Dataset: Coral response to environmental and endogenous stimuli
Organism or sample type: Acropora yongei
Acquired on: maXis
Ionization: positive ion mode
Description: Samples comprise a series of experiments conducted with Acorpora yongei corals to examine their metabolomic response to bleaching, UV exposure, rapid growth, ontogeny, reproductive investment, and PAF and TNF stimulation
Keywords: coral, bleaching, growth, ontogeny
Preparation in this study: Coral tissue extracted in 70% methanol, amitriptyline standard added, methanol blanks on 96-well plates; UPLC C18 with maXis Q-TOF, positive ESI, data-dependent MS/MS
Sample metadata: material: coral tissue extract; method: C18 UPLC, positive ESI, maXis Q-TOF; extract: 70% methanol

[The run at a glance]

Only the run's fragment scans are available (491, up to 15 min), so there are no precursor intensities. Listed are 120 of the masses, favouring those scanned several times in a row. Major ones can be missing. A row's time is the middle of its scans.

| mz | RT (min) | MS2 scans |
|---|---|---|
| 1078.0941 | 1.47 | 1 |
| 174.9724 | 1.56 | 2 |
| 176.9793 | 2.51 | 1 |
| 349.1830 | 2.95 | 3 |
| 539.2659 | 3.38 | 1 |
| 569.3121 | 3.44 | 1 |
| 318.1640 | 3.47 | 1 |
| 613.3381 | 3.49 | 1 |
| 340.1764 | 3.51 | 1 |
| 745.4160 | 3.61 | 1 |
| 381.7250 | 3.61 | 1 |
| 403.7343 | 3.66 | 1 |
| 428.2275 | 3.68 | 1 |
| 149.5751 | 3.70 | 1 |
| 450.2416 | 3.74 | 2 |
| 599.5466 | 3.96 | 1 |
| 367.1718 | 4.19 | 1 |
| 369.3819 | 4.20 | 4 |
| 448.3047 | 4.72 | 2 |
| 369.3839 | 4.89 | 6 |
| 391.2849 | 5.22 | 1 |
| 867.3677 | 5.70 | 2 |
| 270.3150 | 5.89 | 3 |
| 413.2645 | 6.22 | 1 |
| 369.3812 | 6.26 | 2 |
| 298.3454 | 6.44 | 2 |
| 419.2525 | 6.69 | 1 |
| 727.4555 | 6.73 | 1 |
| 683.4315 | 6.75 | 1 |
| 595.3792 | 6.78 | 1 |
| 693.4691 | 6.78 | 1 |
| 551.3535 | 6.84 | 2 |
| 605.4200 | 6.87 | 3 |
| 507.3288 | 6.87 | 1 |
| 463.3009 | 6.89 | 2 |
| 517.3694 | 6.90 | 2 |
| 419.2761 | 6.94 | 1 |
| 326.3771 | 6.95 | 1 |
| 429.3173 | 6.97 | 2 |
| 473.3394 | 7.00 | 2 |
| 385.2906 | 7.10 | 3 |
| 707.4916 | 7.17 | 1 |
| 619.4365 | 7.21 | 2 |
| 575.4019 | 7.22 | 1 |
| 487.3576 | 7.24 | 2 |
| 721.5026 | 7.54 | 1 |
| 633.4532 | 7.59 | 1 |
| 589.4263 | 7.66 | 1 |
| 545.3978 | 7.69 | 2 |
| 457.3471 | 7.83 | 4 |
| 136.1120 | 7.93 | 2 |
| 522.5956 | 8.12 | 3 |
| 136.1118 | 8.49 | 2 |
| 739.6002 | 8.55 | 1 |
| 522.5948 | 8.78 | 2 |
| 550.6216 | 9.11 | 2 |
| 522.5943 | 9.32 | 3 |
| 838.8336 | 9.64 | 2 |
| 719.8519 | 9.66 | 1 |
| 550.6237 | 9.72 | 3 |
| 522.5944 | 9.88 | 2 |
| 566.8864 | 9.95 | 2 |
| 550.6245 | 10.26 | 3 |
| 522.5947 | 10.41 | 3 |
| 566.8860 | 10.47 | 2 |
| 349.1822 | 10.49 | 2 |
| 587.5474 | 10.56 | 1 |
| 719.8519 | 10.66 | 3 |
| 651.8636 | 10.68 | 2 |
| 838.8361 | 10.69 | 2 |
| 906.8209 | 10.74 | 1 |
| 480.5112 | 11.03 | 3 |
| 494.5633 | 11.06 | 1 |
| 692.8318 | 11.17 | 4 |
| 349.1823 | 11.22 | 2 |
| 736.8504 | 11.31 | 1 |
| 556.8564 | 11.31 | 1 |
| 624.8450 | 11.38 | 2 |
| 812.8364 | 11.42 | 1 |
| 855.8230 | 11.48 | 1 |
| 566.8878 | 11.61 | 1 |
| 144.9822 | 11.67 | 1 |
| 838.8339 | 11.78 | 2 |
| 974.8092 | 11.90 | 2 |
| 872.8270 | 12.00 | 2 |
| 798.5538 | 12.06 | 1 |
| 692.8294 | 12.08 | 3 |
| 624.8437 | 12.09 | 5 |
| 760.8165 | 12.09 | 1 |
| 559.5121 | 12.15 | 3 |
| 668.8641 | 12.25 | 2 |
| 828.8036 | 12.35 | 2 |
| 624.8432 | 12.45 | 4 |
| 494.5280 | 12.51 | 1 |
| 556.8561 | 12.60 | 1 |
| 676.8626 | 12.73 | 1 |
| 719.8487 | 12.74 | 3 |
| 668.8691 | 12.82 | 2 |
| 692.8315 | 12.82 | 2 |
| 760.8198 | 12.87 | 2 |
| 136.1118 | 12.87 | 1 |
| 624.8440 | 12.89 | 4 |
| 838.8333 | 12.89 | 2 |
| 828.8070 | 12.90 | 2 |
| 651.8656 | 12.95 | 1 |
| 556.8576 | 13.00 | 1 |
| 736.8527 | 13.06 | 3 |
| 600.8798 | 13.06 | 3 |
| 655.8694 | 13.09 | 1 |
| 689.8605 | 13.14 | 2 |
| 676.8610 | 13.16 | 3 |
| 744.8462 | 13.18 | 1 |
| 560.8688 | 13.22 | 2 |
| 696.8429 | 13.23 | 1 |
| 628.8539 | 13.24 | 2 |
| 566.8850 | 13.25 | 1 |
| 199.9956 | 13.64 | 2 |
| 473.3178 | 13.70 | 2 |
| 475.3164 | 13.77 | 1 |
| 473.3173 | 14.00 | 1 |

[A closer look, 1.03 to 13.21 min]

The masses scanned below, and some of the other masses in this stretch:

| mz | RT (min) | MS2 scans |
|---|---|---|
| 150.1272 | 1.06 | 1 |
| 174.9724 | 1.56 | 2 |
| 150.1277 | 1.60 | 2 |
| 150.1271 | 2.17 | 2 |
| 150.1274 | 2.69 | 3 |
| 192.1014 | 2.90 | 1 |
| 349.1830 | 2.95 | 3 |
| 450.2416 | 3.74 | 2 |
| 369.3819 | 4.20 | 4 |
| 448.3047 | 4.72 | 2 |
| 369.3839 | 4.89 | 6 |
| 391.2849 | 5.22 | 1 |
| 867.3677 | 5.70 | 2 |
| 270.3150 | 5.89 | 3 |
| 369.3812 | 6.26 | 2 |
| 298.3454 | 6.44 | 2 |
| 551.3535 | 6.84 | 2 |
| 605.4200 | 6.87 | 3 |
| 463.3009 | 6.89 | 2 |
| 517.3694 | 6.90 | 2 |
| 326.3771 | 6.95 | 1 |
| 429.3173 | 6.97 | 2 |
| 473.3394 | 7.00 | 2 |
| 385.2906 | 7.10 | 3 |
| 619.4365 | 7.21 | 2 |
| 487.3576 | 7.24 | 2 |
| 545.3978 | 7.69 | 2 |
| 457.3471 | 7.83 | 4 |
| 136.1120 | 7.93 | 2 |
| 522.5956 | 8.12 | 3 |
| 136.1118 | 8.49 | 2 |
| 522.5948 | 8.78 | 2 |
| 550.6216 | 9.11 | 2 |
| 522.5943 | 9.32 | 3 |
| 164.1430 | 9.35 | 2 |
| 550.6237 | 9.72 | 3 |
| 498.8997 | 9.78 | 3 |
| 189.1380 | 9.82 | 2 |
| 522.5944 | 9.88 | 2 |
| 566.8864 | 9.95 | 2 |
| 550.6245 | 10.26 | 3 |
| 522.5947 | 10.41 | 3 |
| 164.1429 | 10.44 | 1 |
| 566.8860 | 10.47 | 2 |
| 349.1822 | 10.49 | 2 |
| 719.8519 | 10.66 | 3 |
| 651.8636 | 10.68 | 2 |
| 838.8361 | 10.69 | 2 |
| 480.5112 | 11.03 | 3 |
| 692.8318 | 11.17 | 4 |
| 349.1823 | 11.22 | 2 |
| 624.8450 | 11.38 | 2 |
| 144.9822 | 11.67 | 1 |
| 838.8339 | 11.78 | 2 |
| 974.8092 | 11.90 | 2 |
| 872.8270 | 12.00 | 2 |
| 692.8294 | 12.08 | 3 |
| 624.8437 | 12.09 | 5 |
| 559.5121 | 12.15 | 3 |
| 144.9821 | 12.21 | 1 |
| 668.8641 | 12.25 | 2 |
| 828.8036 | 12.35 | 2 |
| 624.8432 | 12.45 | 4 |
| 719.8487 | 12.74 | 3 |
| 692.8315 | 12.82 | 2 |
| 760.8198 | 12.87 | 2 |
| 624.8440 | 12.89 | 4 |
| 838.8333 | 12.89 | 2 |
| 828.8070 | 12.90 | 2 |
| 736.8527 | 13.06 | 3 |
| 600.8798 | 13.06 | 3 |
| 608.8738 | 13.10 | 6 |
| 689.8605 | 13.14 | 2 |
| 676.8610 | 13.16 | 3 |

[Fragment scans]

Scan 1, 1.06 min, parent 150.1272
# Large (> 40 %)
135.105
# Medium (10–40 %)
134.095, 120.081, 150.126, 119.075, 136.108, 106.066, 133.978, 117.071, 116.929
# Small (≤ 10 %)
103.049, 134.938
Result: Composition C10H16N+; not identified further. Confidence 1.00. Likely class: Pyridines and derivatives.
Peak formulas, by exact mass: 106.066 C7H8N+; 120.081 C8H10N+; 134.095 C9H12N+; 150.126 C10H16N+ (precursor)

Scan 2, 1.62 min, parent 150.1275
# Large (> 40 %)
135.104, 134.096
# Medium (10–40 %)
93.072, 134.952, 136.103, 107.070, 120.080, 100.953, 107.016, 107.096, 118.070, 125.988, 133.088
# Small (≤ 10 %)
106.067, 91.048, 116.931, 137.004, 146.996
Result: Tentative composition C10H16N+. This scan alone may not settle the call. Confidence 0.89.
Peak formulas, by exact mass: 120.080 C8H10N+; 134.096 C9H12N+

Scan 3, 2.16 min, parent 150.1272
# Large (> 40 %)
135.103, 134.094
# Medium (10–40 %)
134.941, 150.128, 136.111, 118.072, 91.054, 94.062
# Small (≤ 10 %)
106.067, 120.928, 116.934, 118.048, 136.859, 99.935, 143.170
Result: Composition C10H16N+; not identified further. Confidence 1.00.
Peak formulas, by exact mass: 91.054 C7H7+; 106.067 C7H8N+; 136.111 C9H14N+; 150.128 C10H16N+ (precursor)

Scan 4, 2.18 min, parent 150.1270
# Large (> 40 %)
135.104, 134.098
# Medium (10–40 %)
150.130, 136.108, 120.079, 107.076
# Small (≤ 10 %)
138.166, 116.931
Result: Composition C10H16N+; not identified further. This scan alone may not settle the call. Confidence 0.95.
Peak formulas, by exact mass: 134.098 C9H12N+

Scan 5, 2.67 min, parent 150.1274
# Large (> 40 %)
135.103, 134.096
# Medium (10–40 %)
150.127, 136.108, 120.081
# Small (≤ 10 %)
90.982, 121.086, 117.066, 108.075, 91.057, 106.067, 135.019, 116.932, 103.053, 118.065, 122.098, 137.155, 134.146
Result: Tentative composition C10H16N+. This scan alone may not settle the call. Confidence 0.61.
Peak formulas, by exact mass: 106.067 C7H8N+; 120.081 C8H10N+; 122.098 C8H12N+; 134.096 C9H12N+; 150.127 C10H16N+ (precursor)

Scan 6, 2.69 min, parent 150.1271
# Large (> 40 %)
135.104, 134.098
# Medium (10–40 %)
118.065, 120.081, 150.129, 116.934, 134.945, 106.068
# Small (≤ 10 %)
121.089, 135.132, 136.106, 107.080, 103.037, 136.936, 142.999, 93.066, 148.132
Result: Tentative composition C10H16N+. This scan alone may not settle the call. Confidence 0.76.
Peak formulas, by exact mass: 120.081 C8H10N+; 134.098 C9H12N+; 150.129 C10H16N+ (precursor)

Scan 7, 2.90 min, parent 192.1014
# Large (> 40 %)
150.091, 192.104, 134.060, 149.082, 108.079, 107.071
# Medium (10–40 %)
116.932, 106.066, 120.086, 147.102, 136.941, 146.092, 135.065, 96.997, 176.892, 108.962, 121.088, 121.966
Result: Composition C11H14NO2+; not identified further. Confidence 0.98.
Peak formulas, by exact mass: 106.066 C7H8N+; 108.079 C7H10N+; 134.060 C8H8NO+; 150.091 C9H12NO+; 192.104 C11H14NO2+ (precursor)

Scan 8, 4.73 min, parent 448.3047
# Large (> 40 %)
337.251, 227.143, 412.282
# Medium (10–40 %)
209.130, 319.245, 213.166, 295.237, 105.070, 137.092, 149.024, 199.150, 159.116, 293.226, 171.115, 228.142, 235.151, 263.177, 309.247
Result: Tentatively glycocholic acid, CC(CCC(=O)NCC(=O)O)C1CCC2C3C(O)CC4CC(O)CCC4(C)C3CC(O)C12C or a related isomer (C26H43NO6, [M+H-H2O]+). Confidence 0.65. Likely class: Steroids and steroid derivatives.
Peak formulas, by exact mass: 105.070 C8H9+; 149.024 C8H5O3+; 159.116 C12H15+; 171.115 C13H15+; 199.150 C15H19+; 213.166 C16H21+; 227.143 C16H19O+; 337.251 C24H33O+; 412.282 C26H38NO3+

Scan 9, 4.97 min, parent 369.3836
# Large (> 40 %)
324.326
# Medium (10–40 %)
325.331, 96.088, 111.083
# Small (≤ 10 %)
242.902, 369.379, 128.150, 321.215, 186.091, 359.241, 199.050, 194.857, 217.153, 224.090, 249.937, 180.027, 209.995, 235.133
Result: Tentative composition C23H49N2O+. Confidence 0.69.
Peak formulas, by exact mass: 324.326 C21H42NO+

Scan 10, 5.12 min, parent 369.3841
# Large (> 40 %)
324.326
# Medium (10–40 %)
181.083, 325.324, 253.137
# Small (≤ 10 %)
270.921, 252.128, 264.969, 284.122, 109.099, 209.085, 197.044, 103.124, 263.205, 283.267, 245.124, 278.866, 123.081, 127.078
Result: Tentative composition C23H49N2O+. Confidence 0.87.
Peak formulas, by exact mass: 103.124 C5H15N2+; 109.099 C8H13+; 123.081 C8H11O+; 324.326 C21H42NO+; 325.324 C20H41N2O+

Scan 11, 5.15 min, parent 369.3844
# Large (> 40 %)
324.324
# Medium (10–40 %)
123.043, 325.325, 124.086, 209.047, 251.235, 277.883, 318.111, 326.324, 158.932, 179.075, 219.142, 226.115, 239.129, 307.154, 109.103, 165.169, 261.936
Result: Tentative composition C23H49N2O+. This scan alone may not settle the call. Some main peaks are unassigned, so the spectrum may be mixed.

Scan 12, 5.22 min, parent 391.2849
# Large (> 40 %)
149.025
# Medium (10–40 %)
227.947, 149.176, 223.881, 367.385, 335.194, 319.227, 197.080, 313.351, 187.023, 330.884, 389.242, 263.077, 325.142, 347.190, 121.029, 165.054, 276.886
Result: Tentative composition C24H39O4+. Some main peaks are unassigned, so the spectrum may be mixed.

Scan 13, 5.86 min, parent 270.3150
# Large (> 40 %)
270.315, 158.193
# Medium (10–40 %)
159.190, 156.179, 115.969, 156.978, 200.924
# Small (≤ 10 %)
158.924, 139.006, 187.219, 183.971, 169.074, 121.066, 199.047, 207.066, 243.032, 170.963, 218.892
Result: Tentative composition C18H40N+. This scan alone may not settle the call. Some main peaks are unassigned, so the spectrum may be mixed.

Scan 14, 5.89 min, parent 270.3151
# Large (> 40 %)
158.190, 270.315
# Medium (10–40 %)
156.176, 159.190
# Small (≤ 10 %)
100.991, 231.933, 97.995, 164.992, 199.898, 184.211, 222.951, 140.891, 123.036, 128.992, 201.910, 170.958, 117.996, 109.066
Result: Tentative composition C18H40N+. Confidence 0.89. Likely class: Organonitrogen compounds.
Peak formulas, by exact mass: 156.176 C10H22N+; 158.190 C10H24N+; 270.315 C18H40N+ (precursor)

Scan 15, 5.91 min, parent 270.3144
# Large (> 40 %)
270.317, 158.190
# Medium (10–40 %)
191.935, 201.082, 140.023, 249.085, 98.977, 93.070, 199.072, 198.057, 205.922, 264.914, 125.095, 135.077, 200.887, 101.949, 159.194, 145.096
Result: Tentative composition C18H40N+. Some main peaks are unassigned, so the spectrum may be mixed.

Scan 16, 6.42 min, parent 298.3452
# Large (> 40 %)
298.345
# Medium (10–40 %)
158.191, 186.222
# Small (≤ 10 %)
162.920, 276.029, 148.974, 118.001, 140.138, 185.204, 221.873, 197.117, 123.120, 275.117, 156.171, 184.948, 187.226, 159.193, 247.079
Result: Tentative composition C20H44N+.

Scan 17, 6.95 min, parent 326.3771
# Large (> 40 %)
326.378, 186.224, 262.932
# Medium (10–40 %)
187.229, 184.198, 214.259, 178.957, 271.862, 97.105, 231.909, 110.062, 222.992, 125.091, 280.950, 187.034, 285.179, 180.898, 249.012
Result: Tentative composition C22H48N+. Some main peaks are unassigned, so the spectrum may be mixed.

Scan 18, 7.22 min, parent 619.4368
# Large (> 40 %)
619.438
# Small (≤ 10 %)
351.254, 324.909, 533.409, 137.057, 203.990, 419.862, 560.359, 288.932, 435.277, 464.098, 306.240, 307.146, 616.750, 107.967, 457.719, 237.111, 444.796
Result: Tentative composition C33H64O8P+. This ion alone may not settle the call.

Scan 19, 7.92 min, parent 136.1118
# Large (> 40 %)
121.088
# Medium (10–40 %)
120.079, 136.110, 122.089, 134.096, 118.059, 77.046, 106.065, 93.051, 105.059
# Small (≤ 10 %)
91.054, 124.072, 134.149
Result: Composition C9H14N+; not identified further. Confidence 1.00. Likely class: Pyridines and derivatives.
Peak formulas, by exact mass: 91.054 C7H7+; 106.065 C7H8N+; 120.079 C8H10N+

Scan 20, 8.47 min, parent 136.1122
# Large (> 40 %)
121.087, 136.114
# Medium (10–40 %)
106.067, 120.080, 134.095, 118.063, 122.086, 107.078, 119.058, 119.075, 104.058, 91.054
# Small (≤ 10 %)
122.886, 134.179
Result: Composition C9H14N+; not identified further. Confidence 1.00.
Peak formulas, by exact mass: 91.054 C7H7+; 106.067 C7H8N+; 120.080 C8H10N+; 136.114 C9H14N+ (precursor)

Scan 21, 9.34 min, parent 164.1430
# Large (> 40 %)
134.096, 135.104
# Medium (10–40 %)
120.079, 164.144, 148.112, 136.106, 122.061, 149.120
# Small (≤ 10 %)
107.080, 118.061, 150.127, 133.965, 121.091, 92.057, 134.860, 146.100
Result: Likely formula C11H17N ([M+H]+, ion C11H18N+). Confidence 0.95.
Peak formulas, by exact mass: 120.079 C8H10N+; 134.096 C9H12N+; 148.112 C10H14N+; 150.127 C10H16N+; 164.144 C11H18N+ (precursor)

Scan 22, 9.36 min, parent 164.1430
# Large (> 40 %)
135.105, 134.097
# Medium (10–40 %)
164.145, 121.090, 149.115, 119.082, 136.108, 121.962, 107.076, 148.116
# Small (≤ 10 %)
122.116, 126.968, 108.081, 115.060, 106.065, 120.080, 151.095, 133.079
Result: Likely formula C11H17N ([M+H]+, ion C11H18N+). This scan alone may not settle the call. Confidence 0.91.
Peak formulas, by exact mass: 106.065 C7H8N+; 108.081 C7H10N+; 120.080 C8H10N+; 134.097 C9H12N+

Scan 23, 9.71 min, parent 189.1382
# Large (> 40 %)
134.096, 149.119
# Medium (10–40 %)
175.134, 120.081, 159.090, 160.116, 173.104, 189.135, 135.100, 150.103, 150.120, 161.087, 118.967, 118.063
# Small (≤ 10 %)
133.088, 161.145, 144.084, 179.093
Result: Likely formula C12H16N2 ([M+H]+, ion C12H17N2+). Confidence 0.77.
Peak formulas, by exact mass: 118.063 C8H8N+; 120.081 C8H10N+; 134.096 C9H12N+; 159.090 C10H11N2+
Ranked candidates for C12H16N2 [M+H]+: Ipidacrine, Nc1c2c(nc3c1CCC3)CCCC2 (26%); none of these (74%)

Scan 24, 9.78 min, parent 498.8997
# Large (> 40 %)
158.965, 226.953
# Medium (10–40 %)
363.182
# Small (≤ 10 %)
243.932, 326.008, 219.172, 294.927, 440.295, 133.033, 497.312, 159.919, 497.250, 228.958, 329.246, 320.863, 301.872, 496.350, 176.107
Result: Likely salt cluster ion. This scan alone may not settle the call. Confidence 0.71.

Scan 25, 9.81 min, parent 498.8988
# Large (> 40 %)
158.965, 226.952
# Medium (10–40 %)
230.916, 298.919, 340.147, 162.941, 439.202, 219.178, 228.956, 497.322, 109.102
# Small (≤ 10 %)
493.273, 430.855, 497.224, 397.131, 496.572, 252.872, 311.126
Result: Likely salt cluster ion. This scan alone may not settle the call. Confidence 0.70.

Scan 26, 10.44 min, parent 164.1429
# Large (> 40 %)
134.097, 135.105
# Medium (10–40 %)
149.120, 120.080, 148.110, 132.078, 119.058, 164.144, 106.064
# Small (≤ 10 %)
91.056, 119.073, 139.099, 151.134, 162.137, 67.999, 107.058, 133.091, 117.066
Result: Likely formula C11H17N ([M+H]+, ion C11H18N+). Confidence 0.95. Likely class: Pyridines and derivatives.
Peak formulas, by exact mass: 91.056 C7H7+; 106.064 C7H8N+; 120.080 C8H10N+; 134.097 C9H12N+; 164.144 C11H18N+ (precursor)

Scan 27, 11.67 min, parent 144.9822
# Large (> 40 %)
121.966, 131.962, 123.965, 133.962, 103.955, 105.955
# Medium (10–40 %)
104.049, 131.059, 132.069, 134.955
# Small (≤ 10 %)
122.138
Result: Likely inorganic or metal-containing ion. Confidence 0.80.

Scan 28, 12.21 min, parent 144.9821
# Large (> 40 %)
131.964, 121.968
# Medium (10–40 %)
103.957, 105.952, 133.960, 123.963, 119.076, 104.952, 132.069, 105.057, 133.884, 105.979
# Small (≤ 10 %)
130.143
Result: Likely inorganic or metal-containing ion. Confidence 0.80.

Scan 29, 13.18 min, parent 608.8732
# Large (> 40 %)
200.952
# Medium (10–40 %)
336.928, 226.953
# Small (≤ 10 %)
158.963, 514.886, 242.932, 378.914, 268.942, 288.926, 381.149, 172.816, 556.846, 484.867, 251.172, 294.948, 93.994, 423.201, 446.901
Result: Likely inorganic or metal-containing ion. This scan alone may not settle the call. Confidence 0.74.

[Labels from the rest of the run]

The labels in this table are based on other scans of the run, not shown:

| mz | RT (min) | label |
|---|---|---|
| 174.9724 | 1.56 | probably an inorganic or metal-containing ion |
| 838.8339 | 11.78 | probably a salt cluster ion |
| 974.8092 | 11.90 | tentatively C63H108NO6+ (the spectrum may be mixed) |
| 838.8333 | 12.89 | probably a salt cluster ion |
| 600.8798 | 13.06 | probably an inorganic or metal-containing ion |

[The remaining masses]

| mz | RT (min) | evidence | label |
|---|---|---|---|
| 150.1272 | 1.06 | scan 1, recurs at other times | C10H16N+ (perhaps background, or a peak's tail) |
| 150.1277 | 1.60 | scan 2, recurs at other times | tentatively C10H16N+ (perhaps background, or a peak's tail) |
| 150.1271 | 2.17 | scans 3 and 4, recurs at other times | C10H16N+ (perhaps background, or a peak's tail) |
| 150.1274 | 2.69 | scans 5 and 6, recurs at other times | tentatively C10H16N+ (perhaps background, or a peak's tail) |
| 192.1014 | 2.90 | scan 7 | C11H14NO2+ |
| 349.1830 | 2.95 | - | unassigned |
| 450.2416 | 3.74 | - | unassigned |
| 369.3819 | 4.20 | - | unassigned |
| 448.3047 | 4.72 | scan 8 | tentatively glycocholic acid or an isomer, C26H43NO6 [M+H-H2O]+ |
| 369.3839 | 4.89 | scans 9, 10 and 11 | tentatively C23H49N2O+ |
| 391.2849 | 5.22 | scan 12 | tentatively C24H39O4+ (the spectrum may be mixed) |
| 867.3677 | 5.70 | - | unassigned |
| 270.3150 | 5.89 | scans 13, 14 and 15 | tentatively C18H40N+ (the spectrum may be mixed) |
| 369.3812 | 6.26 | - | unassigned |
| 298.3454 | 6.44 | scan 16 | tentatively C20H44N+ |
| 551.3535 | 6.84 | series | probably an ethoxylated polymer, in a series with steps of C2H4O |
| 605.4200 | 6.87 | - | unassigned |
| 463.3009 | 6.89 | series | probably an ethoxylated polymer, in a series with steps of C2H4O |
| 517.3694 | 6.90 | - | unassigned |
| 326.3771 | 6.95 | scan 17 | tentatively C22H48N+ (the spectrum may be mixed) |
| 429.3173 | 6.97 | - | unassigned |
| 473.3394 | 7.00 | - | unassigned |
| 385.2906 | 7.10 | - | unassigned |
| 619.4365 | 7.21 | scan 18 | tentatively C33H64O8P+ |
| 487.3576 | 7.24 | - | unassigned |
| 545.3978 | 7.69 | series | probably an ethoxylated polymer, in a series with steps of C2H4O |
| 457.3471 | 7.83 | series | probably an ethoxylated polymer, in a series with steps of C2H4O |
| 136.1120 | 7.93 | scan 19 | C9H14N+ |
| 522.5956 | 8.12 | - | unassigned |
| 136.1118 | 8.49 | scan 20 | C9H14N+ |
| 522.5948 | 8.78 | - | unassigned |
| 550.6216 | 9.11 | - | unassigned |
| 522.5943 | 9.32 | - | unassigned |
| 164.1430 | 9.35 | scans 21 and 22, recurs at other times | probably C11H17N [M+H]+ (perhaps background, or a peak's tail) |
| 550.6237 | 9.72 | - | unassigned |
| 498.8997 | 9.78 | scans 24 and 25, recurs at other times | probably a salt cluster ion (perhaps background, or a peak's tail) |
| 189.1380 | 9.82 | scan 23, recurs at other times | probably C12H16N2 [M+H]+ (perhaps background, or a peak's tail) |
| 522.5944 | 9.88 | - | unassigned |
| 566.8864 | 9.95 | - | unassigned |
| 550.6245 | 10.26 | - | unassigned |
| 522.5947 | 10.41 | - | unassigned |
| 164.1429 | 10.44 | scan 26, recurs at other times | probably C11H17N [M+H]+ (perhaps background, or a peak's tail) |
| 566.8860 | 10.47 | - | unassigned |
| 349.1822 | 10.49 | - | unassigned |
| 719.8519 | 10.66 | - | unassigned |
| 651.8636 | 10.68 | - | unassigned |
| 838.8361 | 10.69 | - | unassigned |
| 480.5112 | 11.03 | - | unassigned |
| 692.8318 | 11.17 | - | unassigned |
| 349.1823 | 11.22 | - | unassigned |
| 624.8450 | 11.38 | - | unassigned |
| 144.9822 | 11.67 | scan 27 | probably an inorganic or metal-containing ion |
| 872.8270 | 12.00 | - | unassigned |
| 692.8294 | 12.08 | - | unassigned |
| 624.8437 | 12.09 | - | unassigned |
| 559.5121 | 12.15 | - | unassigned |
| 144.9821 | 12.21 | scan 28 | probably an inorganic or metal-containing ion |
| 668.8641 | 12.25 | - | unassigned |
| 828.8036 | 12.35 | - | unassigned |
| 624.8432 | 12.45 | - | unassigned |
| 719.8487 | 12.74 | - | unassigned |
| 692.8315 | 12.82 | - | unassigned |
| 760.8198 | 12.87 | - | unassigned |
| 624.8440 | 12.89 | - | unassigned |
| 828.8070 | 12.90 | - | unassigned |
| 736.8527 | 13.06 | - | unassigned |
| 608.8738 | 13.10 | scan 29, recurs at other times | probably an inorganic or metal-containing ion (perhaps background, or a peak's tail) |
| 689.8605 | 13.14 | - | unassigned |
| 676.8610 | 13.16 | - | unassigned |